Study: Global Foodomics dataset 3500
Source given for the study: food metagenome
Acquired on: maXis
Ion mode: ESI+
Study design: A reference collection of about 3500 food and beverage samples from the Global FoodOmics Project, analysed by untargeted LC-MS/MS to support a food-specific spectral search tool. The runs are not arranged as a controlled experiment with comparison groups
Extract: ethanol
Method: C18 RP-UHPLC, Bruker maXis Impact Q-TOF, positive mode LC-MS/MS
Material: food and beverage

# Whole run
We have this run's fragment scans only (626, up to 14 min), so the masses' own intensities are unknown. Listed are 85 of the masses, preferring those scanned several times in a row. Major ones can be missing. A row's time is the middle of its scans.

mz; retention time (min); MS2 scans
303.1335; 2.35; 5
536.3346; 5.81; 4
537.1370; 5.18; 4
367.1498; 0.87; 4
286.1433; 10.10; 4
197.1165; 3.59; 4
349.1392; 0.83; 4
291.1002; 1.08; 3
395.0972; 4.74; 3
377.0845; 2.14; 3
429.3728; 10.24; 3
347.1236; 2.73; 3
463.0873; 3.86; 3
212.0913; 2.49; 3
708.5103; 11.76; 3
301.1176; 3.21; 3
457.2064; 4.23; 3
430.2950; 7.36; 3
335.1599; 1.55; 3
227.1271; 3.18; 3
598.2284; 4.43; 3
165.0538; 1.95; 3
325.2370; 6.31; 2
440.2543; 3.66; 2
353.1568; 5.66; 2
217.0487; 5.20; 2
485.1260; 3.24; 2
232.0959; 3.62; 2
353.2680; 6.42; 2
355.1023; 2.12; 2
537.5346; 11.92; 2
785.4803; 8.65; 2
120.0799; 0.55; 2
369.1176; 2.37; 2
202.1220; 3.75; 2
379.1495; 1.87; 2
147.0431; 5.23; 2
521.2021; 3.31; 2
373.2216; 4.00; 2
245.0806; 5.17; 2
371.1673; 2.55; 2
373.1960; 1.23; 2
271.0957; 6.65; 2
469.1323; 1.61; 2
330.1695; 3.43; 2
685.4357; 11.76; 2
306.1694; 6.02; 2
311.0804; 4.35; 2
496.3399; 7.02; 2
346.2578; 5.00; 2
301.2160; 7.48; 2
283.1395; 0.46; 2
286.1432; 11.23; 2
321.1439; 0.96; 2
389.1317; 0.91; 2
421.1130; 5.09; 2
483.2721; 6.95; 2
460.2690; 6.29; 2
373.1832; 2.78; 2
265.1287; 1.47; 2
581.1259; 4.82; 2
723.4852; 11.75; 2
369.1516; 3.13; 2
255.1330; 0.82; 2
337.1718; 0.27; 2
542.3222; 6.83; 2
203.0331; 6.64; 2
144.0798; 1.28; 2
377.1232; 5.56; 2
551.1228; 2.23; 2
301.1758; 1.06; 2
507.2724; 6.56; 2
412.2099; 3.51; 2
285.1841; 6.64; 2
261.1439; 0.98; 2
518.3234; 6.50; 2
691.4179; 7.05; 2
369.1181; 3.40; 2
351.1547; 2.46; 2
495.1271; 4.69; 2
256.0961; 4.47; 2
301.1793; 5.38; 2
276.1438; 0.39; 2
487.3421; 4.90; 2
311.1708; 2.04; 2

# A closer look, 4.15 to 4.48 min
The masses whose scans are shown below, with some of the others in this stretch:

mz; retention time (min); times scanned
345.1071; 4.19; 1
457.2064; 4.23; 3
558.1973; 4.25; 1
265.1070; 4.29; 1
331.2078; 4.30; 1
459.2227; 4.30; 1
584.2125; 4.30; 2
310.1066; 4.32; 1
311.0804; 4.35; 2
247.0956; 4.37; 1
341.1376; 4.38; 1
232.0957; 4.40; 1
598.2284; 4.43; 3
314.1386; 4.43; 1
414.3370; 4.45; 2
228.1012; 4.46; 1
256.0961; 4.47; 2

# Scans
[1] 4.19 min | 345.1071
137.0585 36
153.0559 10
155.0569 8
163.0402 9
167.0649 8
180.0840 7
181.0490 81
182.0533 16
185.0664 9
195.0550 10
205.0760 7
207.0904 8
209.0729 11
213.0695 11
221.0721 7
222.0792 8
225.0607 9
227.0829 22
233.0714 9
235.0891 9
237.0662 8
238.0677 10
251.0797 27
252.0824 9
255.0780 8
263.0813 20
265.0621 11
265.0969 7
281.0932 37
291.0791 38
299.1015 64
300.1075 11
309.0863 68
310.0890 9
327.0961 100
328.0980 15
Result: Ion C17H17N2O6+, likely [M+H]+ of C17H16N2O6; structure open. This scan alone may not settle the call. Confidence 0.89.
Fragment ions: 137.0585 C8H9O2+; 153.0559 C11H7N+•; 181.0490 C9H9O4+; 195.0550 C12H7N2O+; 205.0760 C14H9N2+; 207.0904 C14H11N2+; 233.0714 C15H9N2O+; 237.0662 C14H9N2O2+; 238.0677 C11H12NO5+; 251.0797 C15H11N2O2+ (loss of C2H6O4); 263.0813 C16H11N2O2+; 265.0969 C16H13N2O2+ (loss of CH4O4); 299.1015 C16H15N2O4+ (loss of CH2O2); 309.0863 C17H13N2O4+ (loss of 2 H2O); 327.0961 C17H15N2O5+ (loss of H2O)

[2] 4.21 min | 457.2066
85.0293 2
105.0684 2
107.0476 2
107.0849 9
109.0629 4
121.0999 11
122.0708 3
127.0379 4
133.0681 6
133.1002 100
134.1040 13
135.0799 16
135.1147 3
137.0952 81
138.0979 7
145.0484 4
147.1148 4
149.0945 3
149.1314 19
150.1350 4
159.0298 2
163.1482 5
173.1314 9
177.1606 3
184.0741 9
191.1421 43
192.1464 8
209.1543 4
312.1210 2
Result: Composition C22H33O10+; not identified further. Confidence 1.00. Likely class: Fatty Acyls.
Fragment ions: 107.0849 C8H11+; 121.0999 C9H13+; 127.0379 C6H7O3+; 133.1002 C10H13+; 135.0799 C9H11O+; 137.0952 C9H13O+; 145.0484 C6H9O4+; 149.1314 C11H17+; 163.1482 C12H19+; 173.1314 C13H17+; 191.1421 C13H19O+

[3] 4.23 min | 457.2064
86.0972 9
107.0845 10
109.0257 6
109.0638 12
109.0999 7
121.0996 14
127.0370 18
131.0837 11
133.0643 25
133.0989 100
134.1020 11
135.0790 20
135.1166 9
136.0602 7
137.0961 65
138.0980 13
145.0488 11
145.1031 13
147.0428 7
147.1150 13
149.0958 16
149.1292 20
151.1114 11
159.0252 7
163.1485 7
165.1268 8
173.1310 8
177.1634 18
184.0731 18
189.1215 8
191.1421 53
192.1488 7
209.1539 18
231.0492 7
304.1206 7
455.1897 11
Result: Ion C22H33O10+, likely [M+H]+ of C22H32O10; structure open. Confidence 0.91. Likely class: Fatty Acyls.
Fragment ions: 107.0845 C8H11+; 109.0638 C7H9O+; 109.0999 C8H13+; 121.0996 C9H13+; 127.0370 C6H7O3+; 131.0837 C10H11+; 133.0643 C9H9O+; 135.0790 C9H11O+; 135.1166 C10H15+; 137.0961 C9H13O+; 145.0488 C6H9O4+; 147.0428 C9H7O2+; 147.1150 C11H15+; 149.0958 C10H13O+; 151.1114 C10H15O+; 165.1268 C11H17O+; 173.1310 C13H17+; 177.1634 C13H21+; 191.1421 C13H19O+; 209.1539 C13H21O2+; 231.0492 C9H11O7+
Structure candidates for C22H32O10 [M+H]+, most likely first: CC1=CC(=O)CC(C)(C)C1C=CC(C)OC1OC(COC(=O)CC(=O)O)C(O)C(O)C1O (in silico), p=0.21; not listed, p=0.79

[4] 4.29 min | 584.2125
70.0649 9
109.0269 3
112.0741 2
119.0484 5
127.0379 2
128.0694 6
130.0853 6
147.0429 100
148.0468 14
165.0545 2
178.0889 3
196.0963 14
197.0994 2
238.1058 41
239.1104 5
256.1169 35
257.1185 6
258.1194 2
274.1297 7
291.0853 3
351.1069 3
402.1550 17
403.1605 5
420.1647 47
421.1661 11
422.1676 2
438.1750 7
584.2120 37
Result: Ion C30H34NO11+, likely [M+H]+ of C30H33NO11; structure open. Confidence 0.76.
Fragment ions: 70.0649 C4H8N+; 119.0484 C8H7O+; 128.0694 C6H10NO2+; 130.0853 C6H12NO2+; 147.0429 C9H7O2+; 196.0963 C10H14NO3+; 238.1058 C12H16NO4+; 256.1169 C12H18NO5+; 402.1550 C21H24NO7+; 420.1647 C21H26NO8+; 438.1750 C21H28NO9+; 584.2120 precursor

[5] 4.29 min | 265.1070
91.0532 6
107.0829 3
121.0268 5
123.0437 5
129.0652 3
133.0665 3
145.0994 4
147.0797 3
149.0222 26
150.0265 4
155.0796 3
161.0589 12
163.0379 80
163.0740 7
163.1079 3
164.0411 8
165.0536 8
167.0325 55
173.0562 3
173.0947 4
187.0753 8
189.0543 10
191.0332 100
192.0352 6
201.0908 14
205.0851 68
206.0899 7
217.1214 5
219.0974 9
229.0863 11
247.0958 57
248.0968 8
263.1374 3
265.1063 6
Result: Composition C14H17O5+; not identified further. Confidence 1.00. Likely class: Benzopyrans.
Fragment ions: 91.0532 C7H7+; 121.0268 C7H5O2+; 123.0437 C7H7O2+; 145.0994 C11H13+; 149.0222 C8H5O3+; 161.0589 C10H9O2+; 163.0379 C9H7O3+; 163.0740 C10H11O2+; 165.0536 C9H9O3+; 167.0325 C8H7O4+ (loss of C6H10O); 173.0947 C12H13O+ (loss of C2H4O4); 187.0753 C12H11O2+ (loss of C2H6O3); 189.0543 C11H9O3+ (loss of C3H8O2); 191.0332 C10H7O4+ (loss of C4H10O); 201.0908 C13H13O2+ (loss of CH2O2 + H2O); 205.0851 C12H13O3+ (loss of C2H4O2); 229.0863 C14H13O3+ (loss of 2 H2O); 247.0958 C14H15O4+ (loss of H2O); 265.1063 precursor

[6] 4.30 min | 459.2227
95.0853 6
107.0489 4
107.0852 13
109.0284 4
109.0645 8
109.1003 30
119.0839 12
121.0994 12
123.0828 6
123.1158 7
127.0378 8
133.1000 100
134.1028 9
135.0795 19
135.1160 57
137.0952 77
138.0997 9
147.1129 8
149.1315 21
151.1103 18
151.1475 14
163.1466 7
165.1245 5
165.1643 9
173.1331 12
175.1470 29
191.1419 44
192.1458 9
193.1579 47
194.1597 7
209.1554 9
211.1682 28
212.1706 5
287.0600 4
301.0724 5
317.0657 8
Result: Ion C22H35O10+, likely [M+H]+ of C22H34O10; structure open. Confidence 0.95.
Fragment ions: 95.0853 C7H11+; 107.0489 C7H7O+; 107.0852 C8H11+; 109.0284 C6H5O2+; 109.0645 C7H9O+; 109.1003 C8H13+; 119.0839 C9H11+; 121.0994 C9H13+; 123.1158 C9H15+; 127.0378 C6H7O3+; 133.1000 C10H13+; 135.0795 C9H11O+; 135.1160 C10H15+; 137.0952 C9H13O+; 149.1315 C11H17+; 151.1103 C10H15O+; 151.1475 C11H19+; 163.1466 C12H19+; 175.1470 C13H19+; 191.1419 C13H19O+; 193.1579 C13H21O+; 211.1682 C13H23O2+
Structure candidates for C22H34O10 [M+H]+, most likely first: CC1=CC(=O)CC(C)(C)C1CCC(C)OC1OC(COC(=O)CC(=O)O)C(O)C(O)C1O, p=0.12; not listed, p=0.88

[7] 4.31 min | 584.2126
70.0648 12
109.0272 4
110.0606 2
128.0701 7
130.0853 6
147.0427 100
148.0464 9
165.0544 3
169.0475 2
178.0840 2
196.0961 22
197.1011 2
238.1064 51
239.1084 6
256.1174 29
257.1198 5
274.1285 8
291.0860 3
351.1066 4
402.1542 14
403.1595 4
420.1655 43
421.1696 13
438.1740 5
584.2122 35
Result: Ion C30H34NO11+, likely [M+H]+ of C30H33NO11; structure open. Confidence 0.76.
Fragment ions: 70.0648 C4H8N+; 109.0272 C6H5O2+; 128.0701 C6H10NO2+; 130.0853 C6H12NO2+; 147.0427 C9H7O2+; 196.0961 C10H14NO3+; 238.1064 C12H16NO4+; 256.1174 C12H18NO5+; 274.1285 C12H20NO6+; 351.1066 C17H19O8+; 402.1542 C21H24NO7+; 420.1655 C21H26NO8+; 438.1740 C21H28NO9+; 584.2122 precursor

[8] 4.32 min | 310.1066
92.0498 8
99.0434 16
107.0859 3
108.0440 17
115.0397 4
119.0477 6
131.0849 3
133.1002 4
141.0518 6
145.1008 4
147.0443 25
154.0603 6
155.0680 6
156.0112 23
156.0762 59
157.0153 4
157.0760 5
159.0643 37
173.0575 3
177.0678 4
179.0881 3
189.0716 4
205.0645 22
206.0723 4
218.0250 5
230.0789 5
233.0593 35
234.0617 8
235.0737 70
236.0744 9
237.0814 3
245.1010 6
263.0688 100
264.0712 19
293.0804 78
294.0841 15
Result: Ion C18H16NO4+, likely [M+H]+ of C18H15NO4; structure open. Confidence 0.95.
Fragment ions: 92.0498 C6H6N+; 99.0434 C5H7O2+; 108.0440 C6H6NO+; 119.0477 C8H7O+; 147.0443 C9H7O2+; 177.0678 C14H9+; 205.0645 C15H9O+; 230.0789 C13H12NO3+ (loss of C5H4O); 233.0593 C16H9O2+ (loss of C2H7NO2); 235.0737 C16H11O2+ (loss of C2H5NO2); 263.0688 C17H11O3+ (loss of CH5NO); 293.0804 C18H13O4+ (loss of NH3)
Structure candidates for C18H15NO4 [M+H]+, most likely first: Norneolitsine, c1c2c(cc3c1OCO3)-c1c3c(cc4c1C(C2)NCC4)OCO3, p=0.07; c1cc2c(c3c1CC1NCCc4cc5c(c-3c41)OCO5)OCO2, p=0.07; not listed, p=0.86

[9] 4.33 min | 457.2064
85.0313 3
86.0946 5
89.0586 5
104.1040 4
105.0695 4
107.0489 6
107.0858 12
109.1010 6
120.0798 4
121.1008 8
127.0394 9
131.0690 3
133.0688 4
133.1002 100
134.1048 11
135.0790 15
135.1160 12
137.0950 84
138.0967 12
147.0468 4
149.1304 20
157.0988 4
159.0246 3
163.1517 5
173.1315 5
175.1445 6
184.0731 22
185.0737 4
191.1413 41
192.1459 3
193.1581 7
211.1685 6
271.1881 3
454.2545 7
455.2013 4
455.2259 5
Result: Ion C22H33O10+, likely [M+H]+ of C22H32O10; structure open. Confidence 0.93. Likely class: Fatty Acyls.
Fragment ions: 89.0586 C4H9O2+; 107.0489 C7H7O+; 107.0858 C8H11+; 109.1010 C8H13+; 121.1008 C9H13+; 127.0394 C6H7O3+; 133.1002 C10H13+; 135.0790 C9H11O+; 135.1160 C10H15+; 137.0950 C9H13O+; 149.1304 C11H17+; 173.1315 C13H17+; 191.1413 C13H19O+; 193.1581 C13H21O+; 211.1685 C13H23O2+
Structure candidates for C22H32O10 [M+H]+, most likely first: CC1=CC(=O)CC(C)(C)C1C=CC(C)OC1OC(COC(=O)CC(=O)O)C(O)C(O)C1O (in silico), p=0.21; not listed, p=0.79

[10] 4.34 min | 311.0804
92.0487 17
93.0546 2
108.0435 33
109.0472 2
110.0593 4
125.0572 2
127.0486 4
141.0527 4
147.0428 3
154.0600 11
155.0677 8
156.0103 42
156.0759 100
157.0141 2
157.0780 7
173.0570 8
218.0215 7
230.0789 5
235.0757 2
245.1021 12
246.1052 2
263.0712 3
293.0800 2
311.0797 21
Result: Likely Sulfadimethoxine, COc1cc(NS(=O)(=O)c2ccc(N)cc2)nc(OC)n1 (C12H14N4O4S, [M+H]+). Confidence 0.79. Likely class: Benzene and substituted derivatives.
Fragment ions: 92.0487 C6H6N+ (piece *c1ccc(N)cc1); 108.0435 C6H6NO+; 154.0600 C6H8N3O2+ (piece *Nc1cc(OC)nc(OC)n1); 156.0103 C6H6NO2S+ (piece *S(=O)(=O)c1ccc(N)cc1); 156.0759 C6H10N3O2+ (piece *Nc1cc(OC)nc(OC)n1); 218.0215 C6H8N3O4S+ (piece *S(=O)(=O)Nc1cc(OC)nc(OC)n1); 245.1021 C12H13N4O2+ (loss of H2O2S); 311.0797 precursor
Structure candidates for C12H14N4O4S [M+H]+, most likely first: Sulfadimethoxine, COc1cc(NS(=O)(=O)c2ccc(N)cc2)nc(OC)n1, p=0.79; sulphamoprine, COc1cc(OC)nc(NS(=O)(=O)c2ccc(N)cc2)n1, p=0.09; Sulfadoxine, COc1ncnc(NS(=O)(=O)c2ccc(N)cc2)c1OC, p=0.05; not listed, p=0.07

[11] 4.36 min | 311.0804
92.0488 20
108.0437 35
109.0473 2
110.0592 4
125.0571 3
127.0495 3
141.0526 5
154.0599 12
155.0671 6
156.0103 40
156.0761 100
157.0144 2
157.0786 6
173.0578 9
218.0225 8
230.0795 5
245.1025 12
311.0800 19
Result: Likely Sulfadimethoxine, COc1cc(NS(=O)(=O)c2ccc(N)cc2)nc(OC)n1 (C12H14N4O4S, [M+H]+). Confidence 0.79. Likely class: Benzene and substituted derivatives.
Fragment ions: 92.0488 C6H6N+ (piece *c1ccc(N)cc1); 108.0437 C6H6NO+; 154.0599 C6H8N3O2+ (piece *Nc1cc(OC)nc(OC)n1); 156.0103 C6H6NO2S+ (piece *S(=O)(=O)c1ccc(N)cc1); 156.0761 C6H10N3O2+ (piece *Nc1cc(OC)nc(OC)n1); 218.0225 C6H8N3O4S+ (piece *S(=O)(=O)Nc1cc(OC)nc(OC)n1); 245.1025 C12H13N4O2+ (loss of H2O2S); 311.0800 precursor
Structure candidates for C12H14N4O4S [M+H]+, most likely first: Sulfadimethoxine, COc1cc(NS(=O)(=O)c2ccc(N)cc2)nc(OC)n1, p=0.79; sulphamoprine, COc1cc(OC)nc(NS(=O)(=O)c2ccc(N)cc2)n1, p=0.09; Sulfadoxine, COc1ncnc(NS(=O)(=O)c2ccc(N)cc2)c1OC, p=0.05; not listed, p=0.07

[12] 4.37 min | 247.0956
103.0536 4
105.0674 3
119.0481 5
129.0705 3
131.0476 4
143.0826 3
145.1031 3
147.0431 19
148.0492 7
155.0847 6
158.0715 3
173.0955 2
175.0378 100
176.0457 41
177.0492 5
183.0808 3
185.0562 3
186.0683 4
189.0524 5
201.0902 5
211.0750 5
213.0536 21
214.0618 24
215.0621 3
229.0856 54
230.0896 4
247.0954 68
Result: Tentatively columbianetin, CC(C)(O)C1Cc2c(ccc3ccc(=O)oc23)O1 or a related isomer (C14H14O4, [M+H]+). Confidence 0.63. Likely class: Coumarins and derivatives.
Fragment ions: 103.0536 C8H7+; 119.0481 C8H7O+; 147.0431 C9H7O2+; 155.0847 C12H11+ (loss of C2H4O4); 175.0378 C10H7O3+ (loss of C4H8O); 176.0457 C10H8O3+•; 189.0524 C11H9O3+ (loss of C3H6O); 201.0902 C13H13O2+ (loss of CH2O2); 211.0750 C14H11O2+ (loss of 2 H2O); 213.0536 C13H9O3+; 214.0618 C13H10O3+•; 229.0856 C14H13O3+ (loss of H2O); 247.0954 precursor
Structure candidates for C14H14O4 [M+H]+, most likely first: columbianetin, CC(C)(O)C1Cc2c(ccc3ccc(=O)oc23)O1, p=0.32; CC1(C)Oc2ccc3ccc(=O)oc3c2CC1O, p=0.08; Marmesin, CC(C)(O)C1Cc2cc3ccc(=O)oc3cc2O1, p=0.07; not listed, p=0.53

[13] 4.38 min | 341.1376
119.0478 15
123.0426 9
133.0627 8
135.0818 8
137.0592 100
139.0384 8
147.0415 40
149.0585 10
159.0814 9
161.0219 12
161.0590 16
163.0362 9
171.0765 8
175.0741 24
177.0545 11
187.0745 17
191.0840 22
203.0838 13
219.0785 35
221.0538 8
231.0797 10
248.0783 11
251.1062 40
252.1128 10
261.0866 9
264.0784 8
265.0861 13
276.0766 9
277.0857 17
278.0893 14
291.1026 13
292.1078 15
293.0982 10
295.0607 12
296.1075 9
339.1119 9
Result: Composition C20H21O5+; not identified further. Confidence 0.98.
Fragment ions: 119.0478 C8H7O+; 123.0426 C7H7O2+; 133.0627 C9H9O+; 137.0592 C8H9O2+; 139.0384 C7H7O3+; 149.0585 C9H9O2+; 161.0219 C9H5O3+; 161.0590 C10H9O2+; 175.0741 C11H11O2+; 177.0545 C10H9O3+; 187.0745 C12H11O2+; 191.0840 C15H11+; 203.0838 C16H11+; 219.0785 C16H11O+; 231.0797 C17H11O+; 251.1062 C17H15O2+ (loss of C3H6O3); 252.1128 C17H16O2+•; 265.0861 C17H13O3+ (loss of C3H8O2); 277.0857 C18H13O3+; 292.1078 C19H16O3+•
Structure candidates for C20H22O6 [M+H-H2O]+, most likely first: Dehydrodiconiferyl alcohol, COc1cc(C2Oc3c(OC)cc(C=CCO)cc3C2CO)ccc1O, p=0.06; COc1cc(C2Oc3cc(C=CCO)cc(OC)c3C2CO)ccc1O, p=0.05; not listed, p=0.89

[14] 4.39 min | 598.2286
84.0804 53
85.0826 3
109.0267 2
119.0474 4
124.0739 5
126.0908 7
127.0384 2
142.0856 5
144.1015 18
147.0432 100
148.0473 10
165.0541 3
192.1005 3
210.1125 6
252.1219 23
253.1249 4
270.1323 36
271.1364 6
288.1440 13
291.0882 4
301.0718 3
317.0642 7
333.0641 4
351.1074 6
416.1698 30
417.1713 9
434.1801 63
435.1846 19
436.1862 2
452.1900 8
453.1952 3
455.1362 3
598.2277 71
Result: Ion C31H36NO11+, likely [M+H]+ of C31H35NO11; structure open. Confidence 0.80.
Fragment ions: 84.0804 C5H10N+; 124.0739 C7H10NO+; 126.0908 C7H12NO+; 142.0856 C7H12NO2+; 144.1015 C7H14NO2+; 147.0432 C9H7O2+; 210.1125 C11H16NO3+; 252.1219 C13H18NO4+; 270.1323 C13H20NO5+; 288.1440 C13H22NO6+; 317.0642 C16H13O7+; 351.1074 C17H19O8+; 416.1698 C22H26NO7+; 434.1801 C22H28NO8+; 452.1900 C22H30NO9+; 598.2277 precursor

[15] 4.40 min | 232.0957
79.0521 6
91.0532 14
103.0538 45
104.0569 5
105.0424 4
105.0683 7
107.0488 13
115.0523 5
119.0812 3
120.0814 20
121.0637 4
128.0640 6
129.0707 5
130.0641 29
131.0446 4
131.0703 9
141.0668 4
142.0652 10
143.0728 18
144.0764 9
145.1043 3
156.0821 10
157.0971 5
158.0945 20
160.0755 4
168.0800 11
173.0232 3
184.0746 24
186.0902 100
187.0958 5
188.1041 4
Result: Ion C13H14NO3+, likely [M+H]+ of C13H13NO3; structure open. Confidence 0.91. Likely class: Carboxylic acids and derivatives.
Fragment ions: 91.0532 C7H7+; 103.0538 C8H7+; 105.0683 C8H9+; 107.0488 C7H7O+; 115.0523 C9H7+; 130.0641 C9H8N+; 142.0652 C10H8N+ (loss of C3H6O3); 143.0728 C10H9N+•; 158.0945 C11H12N+ (loss of C2H2O3); 168.0800 C12H10N+ (loss of CH2O2 + H2O); 184.0746 C12H10NO+ (loss of CH4O2); 186.0902 C12H12NO+ (loss of CH2O2)
Structure candidates for C13H13NO3 [M+H]+, most likely first: 2-(furan-2-ylamino)-3-phenylpropanoic acid, O=C(O)C(Cc1ccccc1)Nc1ccco1, p=0.14; O=C(O)C(Cc1ccccc1)N1CC=CC1=O (in silico), p=0.14; 2-(but-3-ynoylamino)-3-phenylpropanoic acid, C#CCC(=O)NC(Cc1ccccc1)C(=O)O, p=0.03; not listed, p=0.69

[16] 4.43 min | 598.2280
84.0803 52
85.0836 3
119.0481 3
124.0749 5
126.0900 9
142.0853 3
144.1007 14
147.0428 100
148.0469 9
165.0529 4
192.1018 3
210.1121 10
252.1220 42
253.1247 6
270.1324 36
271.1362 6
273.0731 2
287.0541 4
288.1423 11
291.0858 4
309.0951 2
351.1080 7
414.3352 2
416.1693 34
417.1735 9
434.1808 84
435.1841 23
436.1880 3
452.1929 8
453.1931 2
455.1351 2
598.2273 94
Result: Ion C31H36NO11+, likely [M+H]+ of C31H35NO11; structure open. Confidence 0.80.
Fragment ions: 84.0803 C5H10N+; 124.0749 C7H10NO+; 126.0900 C7H12NO+; 144.1007 C7H14NO2+; 147.0428 C9H7O2+; 210.1121 C11H16NO3+; 252.1220 C13H18NO4+; 270.1324 C13H20NO5+; 287.0541 C15H11O6+; 288.1423 C13H22NO6+; 416.1693 C22H26NO7+; 434.1808 C22H28NO8+; 598.2273 precursor

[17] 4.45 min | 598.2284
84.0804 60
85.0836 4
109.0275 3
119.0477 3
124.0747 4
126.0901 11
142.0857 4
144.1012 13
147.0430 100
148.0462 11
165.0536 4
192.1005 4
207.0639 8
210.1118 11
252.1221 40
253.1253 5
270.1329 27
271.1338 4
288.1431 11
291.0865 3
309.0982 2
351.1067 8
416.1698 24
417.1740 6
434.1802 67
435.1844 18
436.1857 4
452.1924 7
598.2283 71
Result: Ion C31H36NO11+, likely [M+H]+ of C31H35NO11; structure open. Confidence 0.80.
Fragment ions: 84.0804 C5H10N+; 124.0747 C7H10NO+; 126.0901 C7H12NO+; 142.0857 C7H12NO2+; 144.1012 C7H14NO2+; 147.0430 C9H7O2+; 165.0536 C9H9O3+; 207.0639 C11H11O4+; 210.1118 C11H16NO3+; 252.1221 C13H18NO4+; 270.1329 C13H20NO5+; 288.1431 C13H22NO6+; 351.1067 C17H19O8+; 416.1698 C22H26NO7+; 434.1802 C22H28NO8+; 452.1924 C22H30NO9+; 598.2283 precursor

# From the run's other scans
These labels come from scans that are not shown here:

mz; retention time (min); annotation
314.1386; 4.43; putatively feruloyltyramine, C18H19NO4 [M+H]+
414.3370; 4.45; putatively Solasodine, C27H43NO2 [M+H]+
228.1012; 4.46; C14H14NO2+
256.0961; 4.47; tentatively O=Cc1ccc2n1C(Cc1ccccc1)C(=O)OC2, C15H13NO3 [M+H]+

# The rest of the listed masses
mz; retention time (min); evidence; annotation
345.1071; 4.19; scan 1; probably C17H16N2O6 [M+H]+
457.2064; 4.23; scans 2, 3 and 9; probably C22H32O10 [M+H]+
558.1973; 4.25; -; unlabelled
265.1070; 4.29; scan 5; C14H17O5+
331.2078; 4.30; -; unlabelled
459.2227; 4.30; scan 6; probably C22H34O10 [M+H]+
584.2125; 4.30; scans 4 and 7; probably C30H33NO11 [M+H]+
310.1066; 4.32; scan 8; probably C18H15NO4 [M+H]+
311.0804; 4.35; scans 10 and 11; likely Sulfadimethoxine, C12H14N4O4S [M+H]+, often an added standard
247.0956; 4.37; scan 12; tentatively columbianetin or an isomer, C14H14O4 [M+H]+
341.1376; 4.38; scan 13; C20H21O5+
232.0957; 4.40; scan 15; probably C13H13NO3 [M+H]+
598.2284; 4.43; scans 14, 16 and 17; probably C31H35NO11 [M+H]+